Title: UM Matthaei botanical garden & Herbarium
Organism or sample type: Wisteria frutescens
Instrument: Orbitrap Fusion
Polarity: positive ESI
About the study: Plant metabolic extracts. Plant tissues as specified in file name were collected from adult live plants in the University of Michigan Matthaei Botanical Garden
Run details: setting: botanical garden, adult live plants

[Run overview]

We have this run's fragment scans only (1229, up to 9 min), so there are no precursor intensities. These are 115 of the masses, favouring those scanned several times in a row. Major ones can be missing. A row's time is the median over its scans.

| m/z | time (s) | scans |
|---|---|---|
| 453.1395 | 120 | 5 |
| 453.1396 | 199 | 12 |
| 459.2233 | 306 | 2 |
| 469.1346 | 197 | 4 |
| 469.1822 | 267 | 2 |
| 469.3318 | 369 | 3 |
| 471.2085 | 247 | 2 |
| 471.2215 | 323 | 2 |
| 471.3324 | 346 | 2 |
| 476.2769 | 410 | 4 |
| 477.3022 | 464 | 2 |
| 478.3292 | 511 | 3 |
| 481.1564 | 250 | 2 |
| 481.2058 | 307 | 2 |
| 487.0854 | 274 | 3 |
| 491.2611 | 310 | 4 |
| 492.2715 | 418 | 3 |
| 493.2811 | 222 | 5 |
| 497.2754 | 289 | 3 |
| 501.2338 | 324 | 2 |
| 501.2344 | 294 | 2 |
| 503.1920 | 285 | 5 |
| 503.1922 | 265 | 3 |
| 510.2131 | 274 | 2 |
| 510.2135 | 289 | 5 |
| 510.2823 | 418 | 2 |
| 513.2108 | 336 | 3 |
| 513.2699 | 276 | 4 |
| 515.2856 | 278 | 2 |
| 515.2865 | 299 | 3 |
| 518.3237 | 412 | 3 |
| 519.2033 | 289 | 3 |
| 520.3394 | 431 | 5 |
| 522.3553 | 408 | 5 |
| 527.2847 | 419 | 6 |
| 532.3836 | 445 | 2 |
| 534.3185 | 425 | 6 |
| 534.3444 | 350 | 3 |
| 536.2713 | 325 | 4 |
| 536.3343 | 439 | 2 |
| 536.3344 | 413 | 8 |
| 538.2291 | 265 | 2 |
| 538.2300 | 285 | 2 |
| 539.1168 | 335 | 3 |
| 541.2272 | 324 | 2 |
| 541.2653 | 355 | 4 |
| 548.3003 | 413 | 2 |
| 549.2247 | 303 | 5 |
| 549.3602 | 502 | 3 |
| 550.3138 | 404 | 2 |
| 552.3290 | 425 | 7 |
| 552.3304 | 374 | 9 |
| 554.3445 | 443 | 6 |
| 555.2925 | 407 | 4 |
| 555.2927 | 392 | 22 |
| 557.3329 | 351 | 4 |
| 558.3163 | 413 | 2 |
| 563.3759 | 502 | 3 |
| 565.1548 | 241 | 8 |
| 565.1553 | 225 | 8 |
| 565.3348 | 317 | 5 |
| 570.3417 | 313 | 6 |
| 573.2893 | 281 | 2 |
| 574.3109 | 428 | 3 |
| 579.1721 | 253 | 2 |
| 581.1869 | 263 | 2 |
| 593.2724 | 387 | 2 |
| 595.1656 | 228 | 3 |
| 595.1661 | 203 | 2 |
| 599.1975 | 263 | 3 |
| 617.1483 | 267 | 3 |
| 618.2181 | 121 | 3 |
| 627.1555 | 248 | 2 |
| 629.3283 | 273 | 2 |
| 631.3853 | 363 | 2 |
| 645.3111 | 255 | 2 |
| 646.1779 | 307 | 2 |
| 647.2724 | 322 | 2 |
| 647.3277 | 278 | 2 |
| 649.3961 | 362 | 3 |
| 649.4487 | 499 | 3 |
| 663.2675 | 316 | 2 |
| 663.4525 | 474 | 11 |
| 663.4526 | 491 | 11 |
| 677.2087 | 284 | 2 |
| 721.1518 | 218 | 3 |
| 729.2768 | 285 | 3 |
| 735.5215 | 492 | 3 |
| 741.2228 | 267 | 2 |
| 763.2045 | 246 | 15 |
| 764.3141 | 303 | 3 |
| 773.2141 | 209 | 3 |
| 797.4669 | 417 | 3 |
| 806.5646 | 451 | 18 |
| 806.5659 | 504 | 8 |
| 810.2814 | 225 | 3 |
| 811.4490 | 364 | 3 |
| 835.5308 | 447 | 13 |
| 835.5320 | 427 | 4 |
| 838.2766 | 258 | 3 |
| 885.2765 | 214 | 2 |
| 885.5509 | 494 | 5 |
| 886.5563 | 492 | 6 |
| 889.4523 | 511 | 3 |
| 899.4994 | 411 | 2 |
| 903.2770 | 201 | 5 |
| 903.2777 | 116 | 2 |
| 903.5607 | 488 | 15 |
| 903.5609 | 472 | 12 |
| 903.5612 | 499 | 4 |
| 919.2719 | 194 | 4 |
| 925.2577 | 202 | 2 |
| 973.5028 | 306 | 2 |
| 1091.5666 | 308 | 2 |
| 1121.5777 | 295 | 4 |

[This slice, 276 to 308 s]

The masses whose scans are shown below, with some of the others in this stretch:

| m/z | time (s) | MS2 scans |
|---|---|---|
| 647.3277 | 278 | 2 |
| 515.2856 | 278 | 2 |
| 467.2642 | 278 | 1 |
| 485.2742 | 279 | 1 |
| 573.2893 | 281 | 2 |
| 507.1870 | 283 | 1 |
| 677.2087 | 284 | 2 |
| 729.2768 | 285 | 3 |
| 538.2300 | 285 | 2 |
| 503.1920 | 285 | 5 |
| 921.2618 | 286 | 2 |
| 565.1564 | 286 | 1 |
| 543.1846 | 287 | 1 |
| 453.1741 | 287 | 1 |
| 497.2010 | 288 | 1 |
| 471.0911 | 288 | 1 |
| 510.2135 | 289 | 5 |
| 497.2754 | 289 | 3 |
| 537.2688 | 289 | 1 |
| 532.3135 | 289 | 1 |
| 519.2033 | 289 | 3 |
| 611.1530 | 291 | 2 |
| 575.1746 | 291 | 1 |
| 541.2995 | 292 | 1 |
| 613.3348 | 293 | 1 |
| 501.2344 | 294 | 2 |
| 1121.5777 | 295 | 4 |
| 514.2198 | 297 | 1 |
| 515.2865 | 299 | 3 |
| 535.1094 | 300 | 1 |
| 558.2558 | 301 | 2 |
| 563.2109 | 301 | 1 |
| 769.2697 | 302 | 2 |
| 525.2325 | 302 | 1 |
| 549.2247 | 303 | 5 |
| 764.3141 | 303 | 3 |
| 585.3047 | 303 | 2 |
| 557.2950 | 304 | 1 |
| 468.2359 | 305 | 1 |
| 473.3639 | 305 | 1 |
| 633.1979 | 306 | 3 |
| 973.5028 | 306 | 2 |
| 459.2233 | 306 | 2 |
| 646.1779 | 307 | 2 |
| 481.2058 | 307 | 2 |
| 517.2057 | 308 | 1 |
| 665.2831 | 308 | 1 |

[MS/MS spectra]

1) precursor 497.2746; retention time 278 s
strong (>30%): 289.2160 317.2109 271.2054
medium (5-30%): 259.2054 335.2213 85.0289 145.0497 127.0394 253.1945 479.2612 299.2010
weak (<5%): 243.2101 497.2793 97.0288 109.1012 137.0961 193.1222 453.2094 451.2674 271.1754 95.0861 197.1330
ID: C26H41O9+; most likely C26H40O9 as [M+H]+. No structure assigned. Confidence 0.75.
Peaks: 85.0289 C4H5O2+; 127.0394 C6H7O3+; 145.0497 C6H9O4+; 243.2101 C18H27+; 253.1945 C19H25+; 259.2054 C18H27O+; 271.2054 C19H27O+; 289.2160 C19H29O2+; 299.2010 C20H27O2+; 317.2109 C20H29O3+; 335.2213 C20H31O4+; 479.2612 C26H39O8+; 497.2793 C26H41O9+ precursor
Candidates for C26H40O9 [M+H]+, with the chance of each: C=C1C2CCC3(O)C4(C)CCCC(C)(C(=O)OC5OC(CO)C(O)C(O)C5O)C4CCC3(C2)C1O (6%); CC1(CCOC2OC(CO)C(O)C(O)C2O)C=C2C(=O)CC3C(C)(C(=O)O)CCCC3(C)C2CC1 (5%); other (89%)

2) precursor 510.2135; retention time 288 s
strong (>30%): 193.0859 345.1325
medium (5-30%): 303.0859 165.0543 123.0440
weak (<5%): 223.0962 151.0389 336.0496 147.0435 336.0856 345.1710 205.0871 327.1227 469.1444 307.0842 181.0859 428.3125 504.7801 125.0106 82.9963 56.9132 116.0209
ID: Tentative composition C28H32NO8+. A better scan would help confirm this. Confidence 0.61.
Peaks: 123.0440 C7H7O2+; 147.0435 C9H7O2+; 151.0389 C8H7O3+; 165.0543 C9H9O3+; 193.0859 C11H13O3+; 223.0962 C12H15O4+; 303.0859 C16H15O6+; 336.0496 C18H10NO6+; 336.0856 C19H14NO5+; 345.1325 C19H21O6+

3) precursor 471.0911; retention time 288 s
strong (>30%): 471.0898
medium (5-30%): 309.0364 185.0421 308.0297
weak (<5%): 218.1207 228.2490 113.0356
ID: [M+Na]+ of C21H20O11: Kaempferol-3-O-glucoside, O=c1c(OC2OC(CO)C(O)C(O)C2O)c(-c2ccc(O)cc2)oc2cc(O)cc(O)c12, or an isomer much like it. Confidence 0.98. Class: Flavonoids.
Peaks: 185.0421 C6H10NaO5+; 308.0297 C15H9NaO6+•; 309.0364 C15H10NaO6+; 471.0898 C21H20NaO11+ precursor
Candidates for C21H20O11 [M+Na]+, with the chance of each: Kaempferol-3-O-glucoside, O=c1c(OC2OC(CO)C(O)C(O)C2O)c(-c2ccc(O)cc2)oc2cc(O)cc(O)c12 (41%); kaempferol 3-O-glucofuranoside, O=c1c(OC2OC(C(O)CO)C(O)C2O)c(-c2ccc(O)cc2)oc2cc(O)cc(O)c12 (4%); other (55%)

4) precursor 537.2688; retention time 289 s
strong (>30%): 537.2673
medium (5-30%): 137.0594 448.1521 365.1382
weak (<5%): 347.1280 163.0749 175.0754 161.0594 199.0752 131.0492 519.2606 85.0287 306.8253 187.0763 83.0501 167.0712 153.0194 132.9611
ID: C29H37N4O6+; most likely C29H36N4O6 as [M+H]+. No structure assigned. Confidence 0.90. Class: Carboxylic acids and derivatives. A better scan would help confirm this.
Peaks: 83.0501 C5H7O+; 85.0287 C4H5O2+; 131.0492 C9H7O+; 137.0594 C8H9O2+; 153.0194 C7H5O4+; 161.0594 C10H9O2+; 163.0749 C10H11O2+; 167.0712 C9H11O3+; 175.0754 C11H11O2+; 187.0763 C12H11O2+; 199.0752 C13H11O2+; 347.1280 C22H19O4+; 365.1382 C22H21O5+; 519.2606 C29H35N4O5+; 537.2673 C29H37N4O6+ precursor

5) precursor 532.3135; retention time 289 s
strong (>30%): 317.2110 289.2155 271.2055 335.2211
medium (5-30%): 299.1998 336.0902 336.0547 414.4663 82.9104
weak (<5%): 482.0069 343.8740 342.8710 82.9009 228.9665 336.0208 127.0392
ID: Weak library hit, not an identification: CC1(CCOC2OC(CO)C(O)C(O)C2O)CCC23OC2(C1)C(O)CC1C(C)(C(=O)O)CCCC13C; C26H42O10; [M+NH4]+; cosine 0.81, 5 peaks.

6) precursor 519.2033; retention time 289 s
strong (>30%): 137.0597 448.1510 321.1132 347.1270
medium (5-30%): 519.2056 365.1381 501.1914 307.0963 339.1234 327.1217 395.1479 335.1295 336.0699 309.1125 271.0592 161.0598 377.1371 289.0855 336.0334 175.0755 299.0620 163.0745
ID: Composition C30H31O8+; not identified further. Confidence 0.95.
Peaks: 137.0597 C8H9O2+; 161.0598 C10H9O2+; 163.0745 C10H11O2+; 175.0755 C11H11O2+; 271.0592 C15H11O5+; 289.0855 C19H13O3+; 307.0963 C19H15O4+; 309.1125 C19H17O4+; 321.1132 C20H17O4+; 327.1217 C19H19O5+; 335.1295 C21H19O4+; 339.1234 C20H19O5+; 347.1270 C22H19O4+; 365.1381 C22H21O5+; 377.1371 C23H21O5+; 395.1479 C23H23O6+; 448.1510 C26H24O7+•; 501.1914 C30H29O7+; 519.2056 C30H31O8+ precursor

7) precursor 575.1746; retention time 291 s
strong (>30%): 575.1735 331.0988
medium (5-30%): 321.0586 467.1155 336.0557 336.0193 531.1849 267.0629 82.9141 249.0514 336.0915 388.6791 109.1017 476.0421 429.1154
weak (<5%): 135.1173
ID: [M+Na]+ of C26H32O13; probably benzyl 2-neohesperidosyloxy-6-hydroxybenzoate, CC1OC(OC2C(Oc3cccc(O)c3C(=O)OCc3ccccc3)OC(CO)C(O)C2O)C(O)C(O)C1O or a near isomer. Confidence 0.88. Class: Organooxygen compounds.
Peaks: 109.1017 C8H13+; 135.1173 C10H15+; 249.0514 C14H10NaO3+; 267.0629 C14H12NaO4+; 331.0988 C12H20NaO9+; 429.1154 C20H22NaO9+; 531.1849 C25H32NaO11+; 575.1735 C26H32NaO13+ precursor
Candidates for C26H32O13 [M+Na]+, with the chance of each: benzyl 2-neohesperidosyloxy-6-hydroxybenzoate, CC1OC(OC2C(Oc3cccc(O)c3C(=O)OCc3ccccc3)OC(CO)C(O)C2O)C(O)C(O)C1O (48%); CC1OC(OC2C(O)C(CO)OC(Oc3cccc(O)c3C(=O)OCc3ccccc3)C2O)C(O)C(O)C1O (3%); other (49%)

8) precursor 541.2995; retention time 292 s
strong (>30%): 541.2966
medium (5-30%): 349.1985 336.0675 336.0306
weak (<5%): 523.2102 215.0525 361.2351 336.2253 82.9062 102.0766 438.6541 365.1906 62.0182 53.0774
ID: Tentative composition C26H46NaO10+. A better scan would help confirm this.

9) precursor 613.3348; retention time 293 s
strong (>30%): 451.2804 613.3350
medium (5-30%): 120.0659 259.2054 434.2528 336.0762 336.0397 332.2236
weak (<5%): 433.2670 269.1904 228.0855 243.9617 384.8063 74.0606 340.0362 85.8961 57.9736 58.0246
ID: Mass differences fit C6H10O5 to 451.2804. Small ions: 120.0659 C4H10NO3+.

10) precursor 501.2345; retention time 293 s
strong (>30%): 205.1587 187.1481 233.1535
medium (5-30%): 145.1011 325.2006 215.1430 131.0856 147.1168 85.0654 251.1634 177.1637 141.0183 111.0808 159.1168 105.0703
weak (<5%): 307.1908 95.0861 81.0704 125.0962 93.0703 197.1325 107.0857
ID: Tentative composition C24H37O11+. Confidence 0.53.
Peaks: 81.0704 C6H9+; 85.0654 C5H9O+; 95.0861 C7H11+; 105.0703 C8H9+; 111.0808 C7H11O+; 125.0962 C8H13O+; 131.0856 C10H11+; 141.0183 C6H5O4+; 145.1011 C11H13+; 147.1168 C11H15+; 159.1168 C12H15+; 177.1637 C13H21+; 187.1481 C14H19+; 205.1587 C14H21O+; 215.1430 C15H19O+; 233.1535 C15H21O2+; 251.1634 C15H23O3+; 307.1908 C18H27O4+; 325.2006 C18H29O5+

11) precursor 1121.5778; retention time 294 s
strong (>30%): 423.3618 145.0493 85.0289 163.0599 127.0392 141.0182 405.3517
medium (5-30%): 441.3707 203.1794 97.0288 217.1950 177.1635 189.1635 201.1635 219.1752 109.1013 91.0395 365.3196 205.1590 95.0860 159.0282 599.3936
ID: C54H89O24+; most likely C54H88O24 as [M+H]+. No structure assigned. Confidence 0.87. Class: Prenol lipids.
Peaks: 85.0289 C4H5O2+; 91.0395 C3H7O3+; 95.0860 C7H11+; 97.0288 C5H5O2+; 109.1013 C8H13+; 127.0392 C6H7O3+; 141.0182 C6H5O4+; 145.0493 C6H9O4+; 159.0282 C6H7O5+; 163.0599 C6H11O5+; 177.1635 C13H21+; 189.1635 C14H21+; 201.1635 C15H21+; 203.1794 C15H23+; 205.1590 C14H21O+; 217.1950 C16H25+; 219.1752 C15H23O+; 365.3196 C27H41+; 405.3517 C30H45+; 423.3618 C30H47O+; 441.3707 C30H49O2+

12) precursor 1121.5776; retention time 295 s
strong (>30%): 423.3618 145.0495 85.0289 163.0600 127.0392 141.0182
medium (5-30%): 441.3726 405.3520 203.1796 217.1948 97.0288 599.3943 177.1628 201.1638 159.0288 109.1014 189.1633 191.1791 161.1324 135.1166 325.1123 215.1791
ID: C54H89O24+; most likely C54H88O24 as [M+H]+. No structure assigned. Confidence 0.87. Class: Prenol lipids.
Peaks: 85.0289 C4H5O2+; 97.0288 C5H5O2+; 109.1014 C8H13+; 127.0392 C6H7O3+; 135.1166 C10H15+; 141.0182 C6H5O4+; 145.0495 C6H9O4+; 159.0288 C6H7O5+; 161.1324 C12H17+; 163.0600 C6H11O5+; 177.1628 C13H21+; 189.1633 C14H21+; 191.1791 C14H23+; 201.1638 C15H21+; 203.1796 C15H23+; 215.1791 C16H23+; 217.1948 C16H25+; 325.1123 C12H21O10+; 405.3520 C30H45+; 423.3618 C30H47O+; 441.3726 C30H49O2+

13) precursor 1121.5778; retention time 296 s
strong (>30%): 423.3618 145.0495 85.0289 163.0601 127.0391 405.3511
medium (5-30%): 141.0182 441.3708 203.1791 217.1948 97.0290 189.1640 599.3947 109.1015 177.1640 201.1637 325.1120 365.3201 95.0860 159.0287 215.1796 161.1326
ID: C54H89O24+; most likely C54H88O24 as [M+H]+. No structure assigned. Confidence 0.87. Class: Prenol lipids.
Peaks: 85.0289 C4H5O2+; 95.0860 C7H11+; 97.0290 C5H5O2+; 109.1015 C8H13+; 127.0391 C6H7O3+; 141.0182 C6H5O4+; 145.0495 C6H9O4+; 159.0287 C6H7O5+; 161.1326 C12H17+; 163.0601 C6H11O5+; 177.1640 C13H21+; 189.1640 C14H21+; 201.1637 C15H21+; 203.1791 C15H23+; 215.1796 C16H23+; 217.1948 C16H25+; 325.1120 C12H21O10+; 365.3201 C27H41+; 405.3511 C30H45+; 423.3618 C30H47O+; 441.3708 C30H49O2+

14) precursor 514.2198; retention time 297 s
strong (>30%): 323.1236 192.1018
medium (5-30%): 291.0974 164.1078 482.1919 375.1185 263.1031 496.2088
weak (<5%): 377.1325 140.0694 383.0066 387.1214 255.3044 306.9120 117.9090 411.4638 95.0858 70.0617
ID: Tentative composition C26H32N3O8+. Confidence 0.51.
Peaks: 164.1078 C10H14NO+; 192.1018 C11H14NO2+; 263.1031 C13H15N2O4+; 291.0974 C14H15N2O5+; 323.1236 C15H19N2O6+; 375.1185 C18H19N2O7+; 377.1325 C18H21N2O7+; 482.1919 C25H28N3O7+; 496.2088 C26H30N3O7+

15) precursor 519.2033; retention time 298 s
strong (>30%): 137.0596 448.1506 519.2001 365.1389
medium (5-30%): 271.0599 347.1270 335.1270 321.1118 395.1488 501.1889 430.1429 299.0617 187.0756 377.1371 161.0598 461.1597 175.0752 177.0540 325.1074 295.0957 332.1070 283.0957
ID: Composition C30H31O8+; not identified further. Confidence 0.95.
Peaks: 137.0596 C8H9O2+; 161.0598 C10H9O2+; 175.0752 C11H11O2+; 177.0540 C10H9O3+; 187.0756 C12H11O2+; 271.0599 C15H11O5+; 283.0957 C17H15O4+; 295.0957 C18H15O4+; 321.1118 C20H17O4+; 325.1074 C19H17O5+; 335.1270 C21H19O4+; 347.1270 C22H19O4+; 365.1389 C22H21O5+; 377.1371 C23H21O5+; 395.1488 C23H23O6+; 430.1429 C26H22O6+•; 448.1506 C26H24O7+•; 461.1597 C27H25O7+; 501.1889 C30H29O7+; 519.2001 C30H31O8+ precursor

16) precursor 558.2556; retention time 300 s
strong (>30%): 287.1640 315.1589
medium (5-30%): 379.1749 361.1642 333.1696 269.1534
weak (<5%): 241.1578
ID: C26H40NO12+; most likely C26H36O12 as [M+NH4]+. No structure assigned. Confidence 0.99. Class: Prenol lipids.
Peaks: 269.1534 C18H21O2+; 287.1640 C18H23O3+; 315.1589 C19H23O4+; 333.1696 C19H25O5+; 361.1642 C20H25O6+; 379.1749 C20H27O7+

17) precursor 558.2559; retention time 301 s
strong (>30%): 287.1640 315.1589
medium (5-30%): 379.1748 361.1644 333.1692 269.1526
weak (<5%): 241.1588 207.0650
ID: C26H40NO12+; most likely C26H36O12 as [M+NH4]+. No structure assigned. Confidence 0.99. Class: Prenol lipids.
Peaks: 269.1526 C18H21O2+; 287.1640 C18H23O3+; 315.1589 C19H23O4+; 333.1692 C19H25O5+; 361.1644 C20H25O6+; 379.1748 C20H27O7+

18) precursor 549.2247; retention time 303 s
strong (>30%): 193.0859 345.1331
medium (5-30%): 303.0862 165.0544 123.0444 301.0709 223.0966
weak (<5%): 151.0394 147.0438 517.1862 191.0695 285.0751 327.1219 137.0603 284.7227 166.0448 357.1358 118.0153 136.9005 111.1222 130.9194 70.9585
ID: Tentative composition C30H33N2O8+. Another ion of the same compound would help confirm this. Confidence 0.70.
Peaks: 123.0444 C7H7O2+; 151.0394 C8H7O3+; 165.0544 C9H9O3+; 193.0859 C11H13O3+; 223.0966 C12H15O4+; 301.0709 C16H13O6+; 303.0862 C16H15O6+; 345.1331 C19H21O6+

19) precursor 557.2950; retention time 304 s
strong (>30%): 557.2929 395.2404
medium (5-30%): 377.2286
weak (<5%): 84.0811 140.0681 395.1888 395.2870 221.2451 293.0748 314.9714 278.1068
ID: Tentative composition C26H46NaO11+. A better scan would help confirm this. Confidence 0.52.
Peaks: 377.2286 C20H34NaO5+; 395.2404 C20H36NaO6+; 557.2929 C26H46NaO11+ precursor

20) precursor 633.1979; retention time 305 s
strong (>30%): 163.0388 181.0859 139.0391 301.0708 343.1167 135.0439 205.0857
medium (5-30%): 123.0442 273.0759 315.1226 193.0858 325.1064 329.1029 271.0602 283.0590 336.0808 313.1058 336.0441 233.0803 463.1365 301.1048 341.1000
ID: C34H33O12+; most likely C34H32O12 as [M+H]+. No structure assigned. Confidence 0.95.
Peaks: 123.0442 C7H7O2+; 135.0439 C8H7O2+; 139.0391 C7H7O3+; 163.0388 C9H7O3+; 181.0859 C10H13O3+; 193.0858 C11H13O3+; 205.0857 C12H13O3+; 233.0803 C13H13O4+; 271.0602 C15H11O5+; 273.0759 C15H13O5+; 283.0590 C16H11O5+; 301.0708 C16H13O6+; 313.1058 C18H17O5+; 315.1226 C18H19O5+; 325.1064 C19H17O5+; 329.1029 C18H17O6+; 341.1000 C19H17O6+; 343.1167 C19H19O6+; 463.1365 C26H23O8+

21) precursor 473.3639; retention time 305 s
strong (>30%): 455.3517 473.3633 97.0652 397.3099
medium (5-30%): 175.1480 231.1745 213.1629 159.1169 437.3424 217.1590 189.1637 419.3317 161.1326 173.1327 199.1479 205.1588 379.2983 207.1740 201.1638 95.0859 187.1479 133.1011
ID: Composition C30H49O4+; not identified further. Confidence 1.00.
Peaks: 95.0859 C7H11+; 97.0652 C6H9O+; 133.1011 C10H13+; 159.1169 C12H15+; 161.1326 C12H17+; 173.1327 C13H17+; 175.1480 C13H19+; 187.1479 C14H19+; 189.1637 C14H21+; 199.1479 C15H19+; 201.1638 C15H21+; 205.1588 C14H21O+; 207.1740 C14H23O+; 213.1629 C16H21+; 217.1590 C15H21O+; 231.1745 C16H23O+; 379.2983 C27H39O+; 397.3099 C27H41O2+; 419.3317 C30H43O+; 437.3424 C30H45O2+; 455.3517 C30H47O3+; 473.3633 C30H49O4+ precursor

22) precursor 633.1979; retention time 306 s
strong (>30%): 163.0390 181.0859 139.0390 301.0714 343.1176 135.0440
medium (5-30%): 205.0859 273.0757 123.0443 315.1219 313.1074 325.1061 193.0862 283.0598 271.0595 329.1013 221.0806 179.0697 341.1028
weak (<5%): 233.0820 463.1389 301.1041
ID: C34H33O12+; most likely C34H32O12 as [M+H]+. No structure assigned. Confidence 0.96.
Peaks: 123.0443 C7H7O2+; 135.0440 C8H7O2+; 139.0390 C7H7O3+; 163.0390 C9H7O3+; 179.0697 C10H11O3+; 181.0859 C10H13O3+; 193.0862 C11H13O3+; 205.0859 C12H13O3+; 221.0806 C12H13O4+; 233.0820 C13H13O4+; 271.0595 C15H11O5+; 273.0757 C15H13O5+; 283.0598 C16H11O5+; 301.0714 C16H13O6+; 313.1074 C18H17O5+; 315.1219 C18H19O5+; 325.1061 C19H17O5+; 329.1013 C18H17O6+; 341.1028 C19H17O6+; 343.1176 C19H19O6+; 463.1389 C26H23O8+

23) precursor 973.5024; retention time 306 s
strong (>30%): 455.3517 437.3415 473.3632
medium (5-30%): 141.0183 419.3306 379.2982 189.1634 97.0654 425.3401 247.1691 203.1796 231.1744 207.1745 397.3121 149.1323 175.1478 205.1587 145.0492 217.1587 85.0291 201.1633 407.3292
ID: [M+H]+ of C48H76O20; a weak lead is CC1(C)CCC2(C(=O)OC3OC(CO)C(O)C(O)C3O)CCC3(C)C(=CCC4C5(C)CCC(OC6OC(C(=O)O)C(O)C(O)C6OC6OC(CO)C(O)C(O)C6O)C(C)(CO)C5CCC43C)C2C1 or something close to it. Confidence 0.51.
Peaks: 85.0291 C4H5O2+; 97.0654 C6H9O+; 141.0183 C6H5O4+; 145.0492 C6H9O4+; 149.1323 C11H17+; 175.1478 C13H19+; 189.1634 C14H21+; 201.1633 C15H21+; 203.1796 C15H23+; 205.1587 C14H21O+; 207.1745 C14H23O+; 217.1587 C15H21O+; 231.1744 C16H23O+; 247.1691 C16H23O2+; 379.2982 C27H39O+; 397.3121 C27H41O2+; 407.3292 C29H43O+; 419.3306 C30H43O+; 425.3401 C29H45O2+; 437.3415 C30H45O2+; 455.3517 C30H47O3+; 473.3632 C30H49O4+

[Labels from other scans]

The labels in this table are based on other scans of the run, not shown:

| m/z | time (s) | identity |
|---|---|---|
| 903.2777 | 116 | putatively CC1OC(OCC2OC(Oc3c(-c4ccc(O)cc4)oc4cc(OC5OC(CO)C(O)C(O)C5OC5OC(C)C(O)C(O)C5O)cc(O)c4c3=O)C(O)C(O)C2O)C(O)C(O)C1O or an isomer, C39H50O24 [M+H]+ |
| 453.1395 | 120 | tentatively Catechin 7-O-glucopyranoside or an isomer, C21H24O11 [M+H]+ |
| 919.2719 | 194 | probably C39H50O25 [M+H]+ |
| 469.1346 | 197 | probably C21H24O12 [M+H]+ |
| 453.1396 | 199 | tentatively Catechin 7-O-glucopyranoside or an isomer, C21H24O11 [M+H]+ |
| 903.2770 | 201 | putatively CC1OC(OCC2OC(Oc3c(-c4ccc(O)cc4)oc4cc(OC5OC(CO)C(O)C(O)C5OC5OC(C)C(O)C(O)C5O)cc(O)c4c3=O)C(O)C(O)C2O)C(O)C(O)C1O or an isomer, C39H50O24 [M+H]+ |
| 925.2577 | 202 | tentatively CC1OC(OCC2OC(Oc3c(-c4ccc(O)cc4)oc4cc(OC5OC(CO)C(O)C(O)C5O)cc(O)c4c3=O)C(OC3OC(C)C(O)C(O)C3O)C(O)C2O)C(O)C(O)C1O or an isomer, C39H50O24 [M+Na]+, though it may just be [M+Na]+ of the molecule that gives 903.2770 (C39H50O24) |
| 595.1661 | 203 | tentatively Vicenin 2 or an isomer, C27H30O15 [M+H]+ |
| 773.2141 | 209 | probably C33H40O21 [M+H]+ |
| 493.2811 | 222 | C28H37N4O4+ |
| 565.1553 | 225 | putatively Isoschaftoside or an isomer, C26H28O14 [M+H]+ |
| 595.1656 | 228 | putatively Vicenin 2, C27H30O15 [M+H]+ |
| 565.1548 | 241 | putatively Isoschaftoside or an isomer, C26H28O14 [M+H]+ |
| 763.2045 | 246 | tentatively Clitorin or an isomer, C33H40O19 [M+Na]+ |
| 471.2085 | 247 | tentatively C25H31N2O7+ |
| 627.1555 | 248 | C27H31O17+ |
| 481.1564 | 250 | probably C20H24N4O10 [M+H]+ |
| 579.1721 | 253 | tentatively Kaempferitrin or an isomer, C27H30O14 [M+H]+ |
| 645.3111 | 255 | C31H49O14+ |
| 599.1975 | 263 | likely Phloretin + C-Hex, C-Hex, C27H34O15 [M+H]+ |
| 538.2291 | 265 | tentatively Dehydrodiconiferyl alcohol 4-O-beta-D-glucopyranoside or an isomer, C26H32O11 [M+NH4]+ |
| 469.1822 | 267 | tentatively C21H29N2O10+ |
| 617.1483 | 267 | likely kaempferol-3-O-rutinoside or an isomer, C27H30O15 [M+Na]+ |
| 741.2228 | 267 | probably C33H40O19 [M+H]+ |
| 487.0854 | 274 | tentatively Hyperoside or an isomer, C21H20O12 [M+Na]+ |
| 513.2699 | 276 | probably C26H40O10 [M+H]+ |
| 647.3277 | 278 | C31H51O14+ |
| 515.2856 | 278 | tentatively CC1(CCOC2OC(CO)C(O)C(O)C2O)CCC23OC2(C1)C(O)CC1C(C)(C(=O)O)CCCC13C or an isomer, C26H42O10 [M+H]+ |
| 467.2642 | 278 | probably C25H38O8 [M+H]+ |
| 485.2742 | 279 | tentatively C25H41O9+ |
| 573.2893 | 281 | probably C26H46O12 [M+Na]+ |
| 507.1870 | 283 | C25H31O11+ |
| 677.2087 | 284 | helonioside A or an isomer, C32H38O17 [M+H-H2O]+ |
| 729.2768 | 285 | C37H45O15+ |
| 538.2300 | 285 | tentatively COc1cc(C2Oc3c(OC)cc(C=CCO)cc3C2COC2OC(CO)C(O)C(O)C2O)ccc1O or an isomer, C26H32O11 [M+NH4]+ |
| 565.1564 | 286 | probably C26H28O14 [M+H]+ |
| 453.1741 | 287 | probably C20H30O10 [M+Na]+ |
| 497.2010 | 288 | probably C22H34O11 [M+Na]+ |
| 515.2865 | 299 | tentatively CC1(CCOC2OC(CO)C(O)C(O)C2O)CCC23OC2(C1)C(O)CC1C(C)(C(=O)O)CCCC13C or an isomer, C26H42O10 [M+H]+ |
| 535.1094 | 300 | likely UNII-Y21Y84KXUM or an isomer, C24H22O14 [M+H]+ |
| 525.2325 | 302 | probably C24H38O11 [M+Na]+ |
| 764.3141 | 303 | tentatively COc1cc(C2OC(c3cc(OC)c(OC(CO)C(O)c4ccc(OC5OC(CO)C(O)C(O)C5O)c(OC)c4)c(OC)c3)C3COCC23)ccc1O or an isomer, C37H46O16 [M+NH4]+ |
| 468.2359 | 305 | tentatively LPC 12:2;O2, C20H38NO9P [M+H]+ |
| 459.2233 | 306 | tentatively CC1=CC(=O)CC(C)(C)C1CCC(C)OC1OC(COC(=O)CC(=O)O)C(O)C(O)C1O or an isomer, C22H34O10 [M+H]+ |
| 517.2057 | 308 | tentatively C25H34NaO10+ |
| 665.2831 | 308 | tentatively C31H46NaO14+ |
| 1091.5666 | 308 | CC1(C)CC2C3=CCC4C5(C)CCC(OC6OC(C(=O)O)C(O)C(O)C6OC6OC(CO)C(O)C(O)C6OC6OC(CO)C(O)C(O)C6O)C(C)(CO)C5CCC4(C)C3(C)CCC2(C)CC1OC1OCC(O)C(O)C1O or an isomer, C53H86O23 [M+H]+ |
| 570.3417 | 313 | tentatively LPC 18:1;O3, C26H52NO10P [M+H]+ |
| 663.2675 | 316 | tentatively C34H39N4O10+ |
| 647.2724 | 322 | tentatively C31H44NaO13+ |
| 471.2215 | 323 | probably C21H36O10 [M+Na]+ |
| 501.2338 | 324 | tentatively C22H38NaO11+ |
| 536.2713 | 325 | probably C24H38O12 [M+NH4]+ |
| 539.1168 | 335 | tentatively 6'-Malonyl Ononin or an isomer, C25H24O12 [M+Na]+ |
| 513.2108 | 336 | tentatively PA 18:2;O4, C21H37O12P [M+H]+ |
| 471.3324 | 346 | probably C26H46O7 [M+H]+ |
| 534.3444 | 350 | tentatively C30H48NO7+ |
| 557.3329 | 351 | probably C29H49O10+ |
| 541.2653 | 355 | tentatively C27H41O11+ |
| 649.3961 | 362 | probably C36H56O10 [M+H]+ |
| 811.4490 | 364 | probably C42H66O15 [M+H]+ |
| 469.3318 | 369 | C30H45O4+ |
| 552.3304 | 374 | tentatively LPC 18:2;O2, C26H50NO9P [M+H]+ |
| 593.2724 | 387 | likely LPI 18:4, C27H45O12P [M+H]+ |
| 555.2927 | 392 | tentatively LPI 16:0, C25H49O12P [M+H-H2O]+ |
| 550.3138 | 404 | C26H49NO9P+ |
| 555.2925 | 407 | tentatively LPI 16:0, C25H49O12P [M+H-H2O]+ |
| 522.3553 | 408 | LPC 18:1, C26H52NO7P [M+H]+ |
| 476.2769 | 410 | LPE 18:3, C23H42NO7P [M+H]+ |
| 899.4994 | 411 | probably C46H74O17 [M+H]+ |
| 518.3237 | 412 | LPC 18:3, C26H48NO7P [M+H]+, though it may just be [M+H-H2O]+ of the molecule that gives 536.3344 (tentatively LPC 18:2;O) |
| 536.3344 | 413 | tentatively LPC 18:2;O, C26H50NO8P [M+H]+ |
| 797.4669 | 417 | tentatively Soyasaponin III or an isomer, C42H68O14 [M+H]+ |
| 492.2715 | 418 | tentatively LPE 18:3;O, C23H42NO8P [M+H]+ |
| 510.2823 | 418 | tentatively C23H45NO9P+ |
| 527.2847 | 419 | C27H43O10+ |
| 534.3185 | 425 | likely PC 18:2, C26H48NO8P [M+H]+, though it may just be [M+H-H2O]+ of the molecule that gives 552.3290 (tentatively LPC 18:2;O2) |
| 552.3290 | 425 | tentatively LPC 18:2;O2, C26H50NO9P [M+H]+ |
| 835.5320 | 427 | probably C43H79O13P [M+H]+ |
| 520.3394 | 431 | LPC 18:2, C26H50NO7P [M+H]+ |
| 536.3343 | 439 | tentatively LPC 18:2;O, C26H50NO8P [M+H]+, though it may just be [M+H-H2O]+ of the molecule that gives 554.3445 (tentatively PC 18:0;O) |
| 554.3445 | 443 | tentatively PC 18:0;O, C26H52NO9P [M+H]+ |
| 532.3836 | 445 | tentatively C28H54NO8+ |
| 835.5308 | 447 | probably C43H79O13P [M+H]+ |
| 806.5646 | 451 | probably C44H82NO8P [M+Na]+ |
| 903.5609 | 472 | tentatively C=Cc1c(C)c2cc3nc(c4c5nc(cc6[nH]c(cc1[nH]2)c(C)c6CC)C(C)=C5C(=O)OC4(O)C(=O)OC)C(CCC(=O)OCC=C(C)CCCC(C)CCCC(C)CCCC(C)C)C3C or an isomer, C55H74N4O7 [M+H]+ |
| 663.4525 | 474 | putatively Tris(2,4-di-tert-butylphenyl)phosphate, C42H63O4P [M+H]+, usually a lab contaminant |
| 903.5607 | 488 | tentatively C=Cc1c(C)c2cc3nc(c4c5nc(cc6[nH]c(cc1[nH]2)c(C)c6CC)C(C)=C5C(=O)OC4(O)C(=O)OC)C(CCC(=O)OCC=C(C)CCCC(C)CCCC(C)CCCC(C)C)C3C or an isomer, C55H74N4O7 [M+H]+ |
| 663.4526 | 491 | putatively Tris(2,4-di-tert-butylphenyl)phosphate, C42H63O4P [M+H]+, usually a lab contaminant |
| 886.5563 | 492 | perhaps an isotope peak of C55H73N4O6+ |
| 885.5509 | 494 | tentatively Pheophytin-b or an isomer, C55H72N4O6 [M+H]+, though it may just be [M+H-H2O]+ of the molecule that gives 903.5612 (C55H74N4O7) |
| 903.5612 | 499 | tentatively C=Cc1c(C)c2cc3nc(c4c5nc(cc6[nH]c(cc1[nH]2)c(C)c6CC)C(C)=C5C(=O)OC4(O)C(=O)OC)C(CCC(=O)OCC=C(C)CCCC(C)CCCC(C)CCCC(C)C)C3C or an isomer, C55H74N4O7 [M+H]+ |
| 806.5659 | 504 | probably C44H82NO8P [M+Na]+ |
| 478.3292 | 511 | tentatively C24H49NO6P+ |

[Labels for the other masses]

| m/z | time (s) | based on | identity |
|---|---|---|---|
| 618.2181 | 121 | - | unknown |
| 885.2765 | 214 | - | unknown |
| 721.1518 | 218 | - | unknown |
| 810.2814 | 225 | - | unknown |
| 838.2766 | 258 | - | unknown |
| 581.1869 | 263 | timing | probably [M+H-H2O]+ of the molecule that gives 599.1975 (likely Phloretin + C-Hex, C-Hex) |
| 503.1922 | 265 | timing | probably [M+H-H2O]+ of the molecule that gives 538.2291 (C26H32O11) |
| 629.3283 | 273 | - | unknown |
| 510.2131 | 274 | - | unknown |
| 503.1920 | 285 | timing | probably [M+H-H2O]+ of the molecule that gives 538.2300 (C26H32O11) |
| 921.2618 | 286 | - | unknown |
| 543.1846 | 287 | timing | probably [M+Na]+ of the molecule that gives 538.2300 (C26H32O11) |
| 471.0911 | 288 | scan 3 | Kaempferol-3-O-glucoside or an isomer, C21H20O11 [M+Na]+ |
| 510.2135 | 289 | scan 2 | tentatively C28H32NO8+ |
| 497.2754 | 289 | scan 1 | probably C26H40O9 [M+H]+ |
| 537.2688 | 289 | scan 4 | probably C29H36N4O6 [M+H]+ |
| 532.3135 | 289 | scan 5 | unknown |
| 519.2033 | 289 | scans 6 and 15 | C30H31O8+ |
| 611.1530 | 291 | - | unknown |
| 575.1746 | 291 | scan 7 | likely benzyl 2-neohesperidosyloxy-6-hydroxybenzoate or an isomer, C26H32O13 [M+Na]+ |
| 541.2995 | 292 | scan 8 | tentatively C26H46NaO10+ |
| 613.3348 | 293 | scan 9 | unknown |
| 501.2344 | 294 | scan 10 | tentatively C24H37O11+ |
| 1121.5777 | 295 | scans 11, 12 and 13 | probably C54H88O24 [M+H]+ |
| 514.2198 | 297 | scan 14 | tentatively C26H32N3O8+ |
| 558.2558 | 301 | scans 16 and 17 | probably C26H36O12 [M+NH4]+ |
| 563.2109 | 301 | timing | probably [M+Na]+ of the molecule that gives 558.2558 (C26H36O12) |
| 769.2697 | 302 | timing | probably [M+Na]+ of the molecule that gives 764.3141 (C37H46O16) |
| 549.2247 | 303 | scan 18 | tentatively C30H33N2O8+ |
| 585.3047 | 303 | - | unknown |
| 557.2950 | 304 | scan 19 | tentatively C26H46NaO11+ |
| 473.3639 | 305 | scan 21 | C30H49O4+ |
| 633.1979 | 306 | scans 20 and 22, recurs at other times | probably C34H32O12 [M+H]+ (perhaps background, or a peak's tail) |
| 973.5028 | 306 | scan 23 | tentatively CC1(C)CCC2(C(=O)OC3OC(CO)C(O)C(O)C3O)CCC3(C)C(=CCC4C5(C)CCC(OC6OC(C(=O)O)C(O)C(O)C6OC6OC(CO)C(O)C(O)C6O)C(C)(CO)C5CCC43C)C2C1 or an isomer, C48H76O20 [M+H]+ |
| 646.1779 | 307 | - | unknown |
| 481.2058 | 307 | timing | probably [M+Na]+ of the molecule that gives 459.2233 (C22H34O10) |
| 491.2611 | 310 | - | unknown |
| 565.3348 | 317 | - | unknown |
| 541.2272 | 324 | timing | probably [M+Na]+ of the molecule that gives 536.2713 (C24H38O12) |
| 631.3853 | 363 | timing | probably [M+H-H2O]+ of the molecule that gives 649.3961 (C36H56O10) |
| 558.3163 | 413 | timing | probably [M+Na]+ of the molecule that gives 536.3344 (tentatively LPC 18:2;O) |
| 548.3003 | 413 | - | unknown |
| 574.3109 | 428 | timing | probably [M+Na]+ of the molecule that gives 552.3290 (tentatively LPC 18:2;O2) |
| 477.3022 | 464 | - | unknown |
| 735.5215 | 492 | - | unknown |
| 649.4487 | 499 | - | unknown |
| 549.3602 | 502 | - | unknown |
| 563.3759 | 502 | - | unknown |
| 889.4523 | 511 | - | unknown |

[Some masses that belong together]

- At 263 s, 2 masses probably come from one molecule, likely Phloretin + C-Hex, C-Hex (C27H34O15): 599.1975 [M+H]+ and 581.1869 [M+H-H2O]+.
- At 265 s, 2 masses probably come from one molecule, tentatively Dehydrodiconiferyl alcohol 4-O-beta-D-glucopyranoside or an isomer (C26H32O11): 538.2291 [M+NH4]+ and 503.1922 [M+H-H2O]+.
- At 285 s, 3 masses probably come from one molecule, tentatively COc1cc(C2Oc3c(OC)cc(C=CCO)cc3C2COC2OC(CO)C(O)C(O)C2O)ccc1O or an isomer (C26H32O11): 538.2300 [M+NH4]+, 543.1846 [M+Na]+ and 503.1920 [M+H-H2O]+.
- At 301 s, 2 masses probably come from one molecule, C26H36O12: 558.2558 [M+NH4]+ and 563.2109 [M+Na]+.
- At 303 s, 2 masses probably come from one molecule, tentatively COc1cc(C2OC(c3cc(OC)c(OC(CO)C(O)c4ccc(OC5OC(CO)C(O)C(O)C5O)c(OC)c4)c(OC)c3)C3COCC23)ccc1O or an isomer (C37H46O16): 764.3141 [M+NH4]+ and 769.2697 [M+Na]+.
- At 306 s, 2 masses probably come from one molecule, tentatively CC1=CC(=O)CC(C)(C)C1CCC(C)OC1OC(COC(=O)CC(=O)O)C(O)C(O)C1O or an isomer (C22H34O10): 459.2233 [M+H]+ and 481.2058 [M+Na]+.
- At 325 s, 2 masses probably come from one molecule, C24H38O12: 536.2713 [M+NH4]+ and 541.2272 [M+Na]+.
- At 362 s, 2 masses probably come from one molecule, C36H56O10: 649.3961 [M+H]+ and 631.3853 [M+H-H2O]+.
- At 413 s, 2 masses probably come from one molecule, tentatively LPC 18:2;O (C26H50NO8P): 536.3344 [M+H]+ and 558.3163 [M+Na]+.
- At 425 s, 2 masses probably come from one molecule, tentatively LPC 18:2;O2 (C26H50NO9P): 552.3290 [M+H]+ and 574.3109 [M+Na]+.